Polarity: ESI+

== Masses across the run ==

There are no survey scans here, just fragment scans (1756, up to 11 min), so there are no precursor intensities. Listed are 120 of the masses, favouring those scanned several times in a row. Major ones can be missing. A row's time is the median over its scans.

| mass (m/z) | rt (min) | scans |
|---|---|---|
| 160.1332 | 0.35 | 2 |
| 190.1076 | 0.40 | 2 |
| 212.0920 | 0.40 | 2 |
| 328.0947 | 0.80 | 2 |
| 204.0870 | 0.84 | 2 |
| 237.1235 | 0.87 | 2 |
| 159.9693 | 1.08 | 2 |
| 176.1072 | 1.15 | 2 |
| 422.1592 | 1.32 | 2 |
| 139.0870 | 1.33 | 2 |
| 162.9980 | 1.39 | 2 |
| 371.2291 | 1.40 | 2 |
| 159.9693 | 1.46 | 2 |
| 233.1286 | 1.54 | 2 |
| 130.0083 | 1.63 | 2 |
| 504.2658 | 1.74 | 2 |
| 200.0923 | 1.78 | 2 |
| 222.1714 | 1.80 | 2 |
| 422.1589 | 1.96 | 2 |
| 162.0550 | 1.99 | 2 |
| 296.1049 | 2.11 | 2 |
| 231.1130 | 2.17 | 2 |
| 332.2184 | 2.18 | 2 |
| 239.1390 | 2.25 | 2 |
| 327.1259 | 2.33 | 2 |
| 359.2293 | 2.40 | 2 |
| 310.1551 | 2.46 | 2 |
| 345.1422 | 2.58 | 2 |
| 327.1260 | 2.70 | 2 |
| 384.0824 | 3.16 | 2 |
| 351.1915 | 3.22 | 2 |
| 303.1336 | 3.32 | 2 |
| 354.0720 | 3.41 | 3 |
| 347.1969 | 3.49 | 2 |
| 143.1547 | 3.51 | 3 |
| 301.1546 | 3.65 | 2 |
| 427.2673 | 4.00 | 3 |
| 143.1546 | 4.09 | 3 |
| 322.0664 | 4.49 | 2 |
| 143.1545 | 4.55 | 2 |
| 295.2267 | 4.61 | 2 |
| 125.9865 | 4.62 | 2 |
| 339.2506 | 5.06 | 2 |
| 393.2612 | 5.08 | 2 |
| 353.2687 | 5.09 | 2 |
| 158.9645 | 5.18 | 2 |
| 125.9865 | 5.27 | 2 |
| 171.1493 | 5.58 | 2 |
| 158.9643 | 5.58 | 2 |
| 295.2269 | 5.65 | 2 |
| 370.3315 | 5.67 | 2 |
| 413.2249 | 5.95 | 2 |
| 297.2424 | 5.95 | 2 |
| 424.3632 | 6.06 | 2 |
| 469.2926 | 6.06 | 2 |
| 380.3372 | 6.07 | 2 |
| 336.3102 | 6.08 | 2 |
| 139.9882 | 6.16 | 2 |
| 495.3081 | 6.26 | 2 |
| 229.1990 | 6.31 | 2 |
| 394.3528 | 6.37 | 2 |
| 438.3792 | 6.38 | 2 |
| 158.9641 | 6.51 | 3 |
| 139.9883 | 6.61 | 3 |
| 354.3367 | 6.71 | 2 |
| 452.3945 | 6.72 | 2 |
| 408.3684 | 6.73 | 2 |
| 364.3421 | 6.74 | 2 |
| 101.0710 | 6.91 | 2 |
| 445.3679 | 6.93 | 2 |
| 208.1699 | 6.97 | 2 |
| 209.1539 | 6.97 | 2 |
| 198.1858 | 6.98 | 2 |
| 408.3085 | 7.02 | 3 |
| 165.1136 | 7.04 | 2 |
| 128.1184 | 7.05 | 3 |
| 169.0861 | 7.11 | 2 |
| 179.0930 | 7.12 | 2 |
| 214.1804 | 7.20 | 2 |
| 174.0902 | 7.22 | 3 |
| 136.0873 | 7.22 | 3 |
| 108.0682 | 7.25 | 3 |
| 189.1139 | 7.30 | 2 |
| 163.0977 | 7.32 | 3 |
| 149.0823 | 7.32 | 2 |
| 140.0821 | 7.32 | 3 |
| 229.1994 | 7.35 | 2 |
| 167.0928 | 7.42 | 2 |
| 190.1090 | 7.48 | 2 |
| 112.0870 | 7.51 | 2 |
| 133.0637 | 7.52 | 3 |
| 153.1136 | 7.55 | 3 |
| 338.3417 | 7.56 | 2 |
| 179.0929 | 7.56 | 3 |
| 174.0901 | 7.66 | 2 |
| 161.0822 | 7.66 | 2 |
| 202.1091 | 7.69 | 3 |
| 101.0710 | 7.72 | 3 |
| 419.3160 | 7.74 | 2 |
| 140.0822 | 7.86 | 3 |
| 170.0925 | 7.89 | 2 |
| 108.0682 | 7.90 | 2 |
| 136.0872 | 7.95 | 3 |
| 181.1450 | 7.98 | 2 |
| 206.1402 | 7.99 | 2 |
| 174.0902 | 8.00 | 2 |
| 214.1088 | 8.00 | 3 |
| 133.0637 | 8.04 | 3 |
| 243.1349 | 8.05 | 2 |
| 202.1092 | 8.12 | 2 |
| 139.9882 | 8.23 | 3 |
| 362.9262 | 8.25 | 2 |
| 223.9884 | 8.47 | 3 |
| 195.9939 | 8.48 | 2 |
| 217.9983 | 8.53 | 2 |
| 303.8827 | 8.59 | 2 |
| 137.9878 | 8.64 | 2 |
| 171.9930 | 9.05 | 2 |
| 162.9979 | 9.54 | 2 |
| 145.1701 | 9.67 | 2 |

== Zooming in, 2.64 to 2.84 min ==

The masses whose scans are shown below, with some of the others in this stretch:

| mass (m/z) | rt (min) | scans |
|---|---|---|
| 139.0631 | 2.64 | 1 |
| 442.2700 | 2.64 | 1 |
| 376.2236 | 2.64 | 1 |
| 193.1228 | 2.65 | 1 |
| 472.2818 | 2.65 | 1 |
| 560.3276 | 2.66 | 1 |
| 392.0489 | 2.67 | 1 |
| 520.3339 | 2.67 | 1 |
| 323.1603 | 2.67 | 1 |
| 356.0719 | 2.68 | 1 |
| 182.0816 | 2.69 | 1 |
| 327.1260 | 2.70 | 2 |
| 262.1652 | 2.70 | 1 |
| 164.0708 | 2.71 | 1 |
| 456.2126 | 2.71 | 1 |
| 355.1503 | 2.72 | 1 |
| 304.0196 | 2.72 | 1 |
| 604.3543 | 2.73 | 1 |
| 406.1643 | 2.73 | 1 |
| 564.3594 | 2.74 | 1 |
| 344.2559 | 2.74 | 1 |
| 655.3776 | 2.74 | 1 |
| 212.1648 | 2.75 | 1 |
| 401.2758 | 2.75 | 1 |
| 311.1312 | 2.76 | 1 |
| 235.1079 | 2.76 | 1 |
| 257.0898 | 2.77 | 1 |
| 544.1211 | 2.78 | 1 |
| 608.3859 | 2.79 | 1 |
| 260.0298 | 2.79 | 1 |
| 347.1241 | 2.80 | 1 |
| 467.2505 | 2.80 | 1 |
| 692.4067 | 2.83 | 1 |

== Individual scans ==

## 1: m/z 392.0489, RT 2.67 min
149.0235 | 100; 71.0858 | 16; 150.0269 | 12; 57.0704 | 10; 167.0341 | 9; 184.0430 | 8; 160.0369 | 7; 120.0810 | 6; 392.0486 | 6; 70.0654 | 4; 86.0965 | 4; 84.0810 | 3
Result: C15H13F2N3NaO4S+; most likely C15H13F2N3O4S as [M+Na]+. No structure assigned. Class: Benzimidazoles. This ion alone may not settle the call.
Peaks:
  57.0704: C4H9+
  70.0654: C4H8N+
  71.0858: C5H11+
  120.0810: C8H10N+
  160.0369: C7H7NNaO2+
  184.0430: C8H10NO2S+
  392.0486: precursor

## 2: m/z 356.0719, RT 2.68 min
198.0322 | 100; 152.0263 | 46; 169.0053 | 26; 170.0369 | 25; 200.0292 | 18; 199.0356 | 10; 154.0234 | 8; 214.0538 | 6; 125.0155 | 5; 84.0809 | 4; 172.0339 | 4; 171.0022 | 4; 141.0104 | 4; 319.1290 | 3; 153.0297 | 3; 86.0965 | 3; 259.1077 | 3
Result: C16H19ClNO4S+; most likely C16H18ClNO4S as [M+H]+. No structure assigned.
Peaks:
  84.0809: C5H10N+
  125.0155: C7H6Cl+
  152.0263: C8H7ClN+
  169.0053: C8H6ClO2+
  170.0369: C8H9ClNO+
  171.0022: C8H8ClS+
  198.0322: C9H9ClNO2+
  200.0292: C9H11ClNS+
  214.0538: C9H12NO3S+

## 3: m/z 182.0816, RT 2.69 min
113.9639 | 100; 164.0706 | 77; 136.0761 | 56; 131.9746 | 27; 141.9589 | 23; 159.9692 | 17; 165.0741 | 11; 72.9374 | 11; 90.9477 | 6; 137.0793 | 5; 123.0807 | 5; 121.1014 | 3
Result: Best ion formula, uncertain: C9H12NO3+. Some main peaks are unassigned, so the spectrum may be mixed.

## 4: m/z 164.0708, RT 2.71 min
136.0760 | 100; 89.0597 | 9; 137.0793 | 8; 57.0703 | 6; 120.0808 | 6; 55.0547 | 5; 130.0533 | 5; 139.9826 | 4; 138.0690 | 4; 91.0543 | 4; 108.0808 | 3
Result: Neutral losses: CO to 136.0760. Ranked ion formulas (unconfirmed): C9H10NO2+, score 0.68. Assuming C9H10NO2+: assigned ions: 136.0760 C8H10NO+, 120.0808 C8H10N+, 55.0547 C4H7+. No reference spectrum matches.

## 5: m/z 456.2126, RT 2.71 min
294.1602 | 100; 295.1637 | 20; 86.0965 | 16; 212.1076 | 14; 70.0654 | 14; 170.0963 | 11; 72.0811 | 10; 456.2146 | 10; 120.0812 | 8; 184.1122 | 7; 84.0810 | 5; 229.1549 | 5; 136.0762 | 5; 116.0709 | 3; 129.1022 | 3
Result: Neutral losses: C6H10O5 to 294.1602. Ranked ion formulas (unconfirmed): C24H30N3O6+, score 0.63. If right, neutral C24H29N3O6, [M+H]+. Assuming C24H30N3O6+: fragment formulas: 294.1602 C18H20N3O+, 229.1549 C11H21N2O3+, 212.1076 C14H14NO+, 184.1122 C13H14N+, 170.0963 C12H12N+, 136.0762 C8H10NO+, 120.0812 C8H10N+, 86.0965 C5H12N+, 84.0810 C5H10N+, 72.0811 C4H10N+, 70.0654 C4H8N+. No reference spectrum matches.

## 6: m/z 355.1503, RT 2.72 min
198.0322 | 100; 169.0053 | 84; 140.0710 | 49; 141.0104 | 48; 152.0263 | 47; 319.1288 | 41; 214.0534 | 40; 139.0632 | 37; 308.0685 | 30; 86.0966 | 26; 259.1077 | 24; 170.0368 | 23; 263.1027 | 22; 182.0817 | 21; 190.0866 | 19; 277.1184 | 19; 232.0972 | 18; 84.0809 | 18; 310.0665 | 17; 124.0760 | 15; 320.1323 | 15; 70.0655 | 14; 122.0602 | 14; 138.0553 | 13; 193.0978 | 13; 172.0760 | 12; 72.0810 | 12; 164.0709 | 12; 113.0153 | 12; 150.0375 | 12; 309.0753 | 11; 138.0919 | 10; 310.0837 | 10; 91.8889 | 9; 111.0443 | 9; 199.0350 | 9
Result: Best ion formula, uncertain: C16H23N2O7+. This scan alone may not settle the call.
Peaks:
  70.0655: C4H8N+
  72.0810: C4H10N+
  84.0809: C5H10N+
  86.0966: C5H12N+
  111.0443: C6H7O2+
  122.0602: C7H8NO+
  124.0760: C7H10NO+
  138.0553: C7H8NO2+
  138.0919: C8H12NO+
  139.0632: C7H9NO2+•
  140.0710: C7H10NO2+
  164.0709: C9H10NO2+
  170.0368: C11H6O2+•
  172.0760: C11H10NO+
  182.0817: C9H12NO3+
  190.0866: C11H12NO2+
  193.0978: C10H13N2O2+
  232.0972: C13H14NO3+
  259.1077: C14H15N2O3+
  263.1027: C13H15N2O4+ (loss of C3H8O3)
  277.1184: C14H17N2O4+ (loss of C2H6O3)
  319.1288: C16H19N2O5+ (loss of 2 H2O)

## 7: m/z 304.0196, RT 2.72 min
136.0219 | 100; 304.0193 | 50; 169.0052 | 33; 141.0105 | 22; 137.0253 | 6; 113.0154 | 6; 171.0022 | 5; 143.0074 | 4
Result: Best ion formula, uncertain: C15H11ClNO2S+.
Candidates for C15H11ClNO2S [M]+, with the chance of each:
  O=C(O)C(c1ccccc1Cl)[n+]1ccc2sccc2c1, p=14%
  none of these, p=86%
Peaks:
  113.0154: C6H6Cl+
  136.0219: C7H6NS+
  141.0105: C7H6ClO+
  169.0052: C8H6ClO2+
  304.0193: precursor

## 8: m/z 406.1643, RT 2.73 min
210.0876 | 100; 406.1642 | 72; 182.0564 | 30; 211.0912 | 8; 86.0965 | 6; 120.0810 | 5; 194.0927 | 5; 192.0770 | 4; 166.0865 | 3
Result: Best ion formula, uncertain: C19H25ClN5O3+.
Peaks:
  86.0965: C5H12N+
  120.0810: C8H10N+
  182.0564: C7H8N3O3+
  192.0770: C9H10N3O2+
  194.0927: C9H12N3O2+
  210.0876: C9H12N3O3+
  406.1642: precursor

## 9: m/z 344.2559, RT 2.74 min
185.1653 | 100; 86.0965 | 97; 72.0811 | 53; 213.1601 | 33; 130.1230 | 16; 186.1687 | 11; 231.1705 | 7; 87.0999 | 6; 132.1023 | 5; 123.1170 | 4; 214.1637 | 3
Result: C17H34N3O4+; most likely C17H33N3O4 as [M+H]+. No structure assigned. Class: Polypeptides.
Candidates for C17H33N3O4 [M+H]+, with the chance of each:
  Val-Ile-Ile, CCC(C)C(NC(=O)C(NC(=O)C(N)C(C)C)C(C)CC)C(=O)O, p=6%
  Val-Ile-Leu, CCC(C)C(NC(=O)C(N)C(C)C)C(=O)NC(CC(C)C)C(=O)O, p=4%
  Val-Leu-Ile, CCC(C)C(NC(=O)C(CC(C)C)NC(=O)C(N)C(C)C)C(=O)O, p=3%
  none of these, p=87%
Peaks:
  72.0811: C4H10N+
  86.0965: C5H12N+
  123.1170: C9H15+
  130.1230: C7H16NO+
  132.1023: C6H14NO2+
  185.1653: C10H21N2O+
  213.1601: C11H21N2O2+
  231.1705: C11H23N2O3+

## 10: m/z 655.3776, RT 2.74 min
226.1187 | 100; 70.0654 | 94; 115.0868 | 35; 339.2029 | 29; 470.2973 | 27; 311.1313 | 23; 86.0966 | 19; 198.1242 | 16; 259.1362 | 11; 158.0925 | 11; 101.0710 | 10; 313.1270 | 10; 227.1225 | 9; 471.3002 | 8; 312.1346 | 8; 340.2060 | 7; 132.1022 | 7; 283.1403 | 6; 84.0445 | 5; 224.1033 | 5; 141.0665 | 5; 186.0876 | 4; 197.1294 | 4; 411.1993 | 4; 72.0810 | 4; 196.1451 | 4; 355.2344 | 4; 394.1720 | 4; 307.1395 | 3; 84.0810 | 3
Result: C29H51N8O9+; most likely C29H50N8O9 as [M+H]+. No structure assigned.
Peaks:
  70.0654: C4H8N+
  84.0445: C4H6NO+
  86.0966: C5H12N+
  101.0710: C4H9N2O+
  115.0868: C5H11N2O+
  132.1022: C6H14NO2+
  141.0665: C6H9N2O2+
  158.0925: C6H12N3O2+
  186.0876: C7H12N3O3+
  197.1294: C10H17N2O2+
  198.1242: C9H16N3O2+
  224.1033: C10H14N3O3+
  226.1187: C10H16N3O3+
  283.1403: C12H19N4O4+
  311.1313: C8H19N6O7+
  339.2029: C16H27N4O4+
  411.1993: C17H27N6O6+
  470.2973: C22H40N5O6+

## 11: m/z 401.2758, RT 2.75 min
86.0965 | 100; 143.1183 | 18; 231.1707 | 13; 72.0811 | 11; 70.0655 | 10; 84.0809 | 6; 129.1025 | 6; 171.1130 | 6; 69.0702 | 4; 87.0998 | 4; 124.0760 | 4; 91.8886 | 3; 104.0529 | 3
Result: C19H37N4O5+; most likely C19H36N4O5 as [M+H]+. No structure assigned.
Peaks:
  69.0702: C5H9+
  70.0655: C4H8N+
  72.0811: C4H10N+
  84.0809: C5H10N+
  86.0965: C5H12N+
  129.1025: C6H13N2O+
  143.1183: C7H15N2O+
  171.1130: C8H15N2O2+
  231.1707: C11H23N2O3+

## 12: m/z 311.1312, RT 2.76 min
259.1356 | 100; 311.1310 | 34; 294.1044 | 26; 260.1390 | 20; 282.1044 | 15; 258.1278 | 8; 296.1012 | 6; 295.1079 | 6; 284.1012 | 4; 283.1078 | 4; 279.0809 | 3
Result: Ion formula C19H20ClN2+; adduct and structure open.
Peaks:
  259.1356: C19H17N+•
  282.1044: C18H17ClN+ (loss of CH3N)
  294.1044: C19H17ClN+ (loss of NH3)
  311.1310: precursor

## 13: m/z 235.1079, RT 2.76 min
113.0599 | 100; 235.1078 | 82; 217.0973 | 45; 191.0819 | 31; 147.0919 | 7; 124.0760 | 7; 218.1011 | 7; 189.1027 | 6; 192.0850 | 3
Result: Ion formula C12H15N2O3+; adduct and structure open. This scan alone may not settle the call.
Candidates for C12H14N2O3 [M+H]+, with the chance of each:
  6-methyl-4-morpholin-4-yl-1H-furo[3,4-c]pyridin-3-one, Cc1cc2c(c(N3CCOCC3)n1)C(=O)OC2, p=11%
  4-(2-hydroxyethyl)-6,7-dimethyl-1H-quinoxaline-2,3-dione, Cc1cc2[nH]c(=O)c(=O)n(CCO)c2cc1C, p=9%
  none of these, p=80%
Peaks:
  113.0599: C6H9O2+
  124.0760: C7H10NO+
  147.0919: C9H11N2+ (loss of C3H4O3)
  189.1027: C11H13N2O+ (loss of CH2O2)
  191.0819: C10H11N2O2+ (loss of C2H4O)
  217.0973: C12H13N2O2+ (loss of H2O)
  235.1078: precursor

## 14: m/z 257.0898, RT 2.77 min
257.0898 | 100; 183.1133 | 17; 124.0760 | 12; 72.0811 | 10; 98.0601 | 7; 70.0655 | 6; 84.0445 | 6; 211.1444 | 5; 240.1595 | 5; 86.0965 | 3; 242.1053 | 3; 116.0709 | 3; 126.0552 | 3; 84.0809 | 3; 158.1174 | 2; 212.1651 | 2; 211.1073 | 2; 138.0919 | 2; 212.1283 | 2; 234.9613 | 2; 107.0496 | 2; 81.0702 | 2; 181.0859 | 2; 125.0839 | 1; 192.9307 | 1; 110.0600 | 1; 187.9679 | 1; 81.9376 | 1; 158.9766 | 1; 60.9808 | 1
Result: Ion formula C12H14N2NaO3+; adduct and structure open. This ion alone may not settle the call.
Peaks:
  70.0655: C4H8N+
  72.0811: C4H10N+
  81.0702: C6H9+
  84.0445: C4H6NO+
  84.0809: C5H10N+
  98.0601: C5H8NO+
  107.0496: C7H7O+
  110.0600: C6H8NO+
  116.0709: C5H10NO2+
  124.0760: C7H10NO+
  126.0552: C6H8NO2+
  138.0919: C8H12NO+
  181.0859: C10H13O3+ (loss of C2HN2Na)
  257.0898: precursor

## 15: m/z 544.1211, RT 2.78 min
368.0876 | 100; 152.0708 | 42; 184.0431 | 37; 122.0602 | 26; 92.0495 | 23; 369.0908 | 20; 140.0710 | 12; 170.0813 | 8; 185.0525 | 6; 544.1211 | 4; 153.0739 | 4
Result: Low-mass fragments fit 170.0813 C8H12NO3+, 152.0708 C8H10NO2+, 140.0710 C7H10NO2+, 122.0602 C7H8NO+, 92.0495 C6H6N+. Ranked ion formulas (unconfirmed): C25H26N3O7S2+, score 0.13. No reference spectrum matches.

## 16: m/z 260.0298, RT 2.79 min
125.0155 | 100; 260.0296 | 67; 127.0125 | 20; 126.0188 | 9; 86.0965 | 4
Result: Ranked ion formulas (unconfirmed): C14H11ClNS+, score 0.53. If right, neutral C14H10ClNS, [M+H]+. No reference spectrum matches.

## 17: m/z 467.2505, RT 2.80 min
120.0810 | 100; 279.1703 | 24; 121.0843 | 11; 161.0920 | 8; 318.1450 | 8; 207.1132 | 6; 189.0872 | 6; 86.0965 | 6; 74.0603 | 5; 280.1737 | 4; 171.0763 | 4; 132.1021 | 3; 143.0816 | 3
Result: C22H35N4O7+; most likely C22H34N4O7 as [M+H]+. No structure assigned.
Peaks:
  74.0603: C3H8NO+
  86.0965: C5H12N+
  120.0810: C8H10N+
  161.0920: C6H13N2O3+
  189.0872: C7H13N2O4+
  207.1132: C11H15N2O2+
  279.1703: C15H23N2O3+
  318.1450: C16H20N3O4+

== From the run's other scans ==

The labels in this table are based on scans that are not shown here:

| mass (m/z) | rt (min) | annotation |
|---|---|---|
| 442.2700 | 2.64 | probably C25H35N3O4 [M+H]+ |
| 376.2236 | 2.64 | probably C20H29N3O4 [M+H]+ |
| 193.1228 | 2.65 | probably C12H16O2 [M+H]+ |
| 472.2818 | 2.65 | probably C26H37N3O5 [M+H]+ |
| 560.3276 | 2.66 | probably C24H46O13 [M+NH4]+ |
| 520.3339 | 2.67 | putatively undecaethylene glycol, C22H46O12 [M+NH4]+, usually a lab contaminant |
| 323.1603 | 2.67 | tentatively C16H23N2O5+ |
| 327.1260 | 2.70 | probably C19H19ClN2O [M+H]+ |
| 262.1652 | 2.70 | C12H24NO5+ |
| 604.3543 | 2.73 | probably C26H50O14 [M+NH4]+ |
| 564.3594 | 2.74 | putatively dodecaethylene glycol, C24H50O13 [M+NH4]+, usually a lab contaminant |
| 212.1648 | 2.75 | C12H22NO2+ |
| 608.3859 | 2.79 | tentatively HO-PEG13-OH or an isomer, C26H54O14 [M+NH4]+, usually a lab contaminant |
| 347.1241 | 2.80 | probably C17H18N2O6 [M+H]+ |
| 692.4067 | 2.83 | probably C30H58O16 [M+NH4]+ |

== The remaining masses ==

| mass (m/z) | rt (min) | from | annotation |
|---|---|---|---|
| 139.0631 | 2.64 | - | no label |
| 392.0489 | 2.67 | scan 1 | probably C15H13F2N3O4S [M+Na]+ |
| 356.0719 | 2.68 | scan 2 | probably C16H18ClNO4S [M+H]+ |
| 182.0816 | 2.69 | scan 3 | tentatively C9H12NO3+ (the spectrum may be mixed) |
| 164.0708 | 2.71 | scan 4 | no label |
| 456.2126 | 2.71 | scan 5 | no label |
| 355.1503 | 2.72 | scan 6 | tentatively C16H23N2O7+ |
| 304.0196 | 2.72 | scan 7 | tentatively C15H11ClNO2S+ |
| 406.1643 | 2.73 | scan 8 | tentatively C19H25ClN5O3+ |
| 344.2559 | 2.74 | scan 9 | probably C17H33N3O4 [M+H]+ |
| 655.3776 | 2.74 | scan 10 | probably C29H50N8O9 [M+H]+ |
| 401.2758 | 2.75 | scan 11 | probably C19H36N4O5 [M+H]+ |
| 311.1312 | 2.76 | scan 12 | C19H20ClN2+ |
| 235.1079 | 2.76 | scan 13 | probably C12H15N2O3+ |
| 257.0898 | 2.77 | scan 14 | probably C12H14N2NaO3+ |
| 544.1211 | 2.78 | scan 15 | no label |
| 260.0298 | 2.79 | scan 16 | no label |
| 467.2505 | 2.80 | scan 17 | probably C22H34N4O7 [M+H]+ |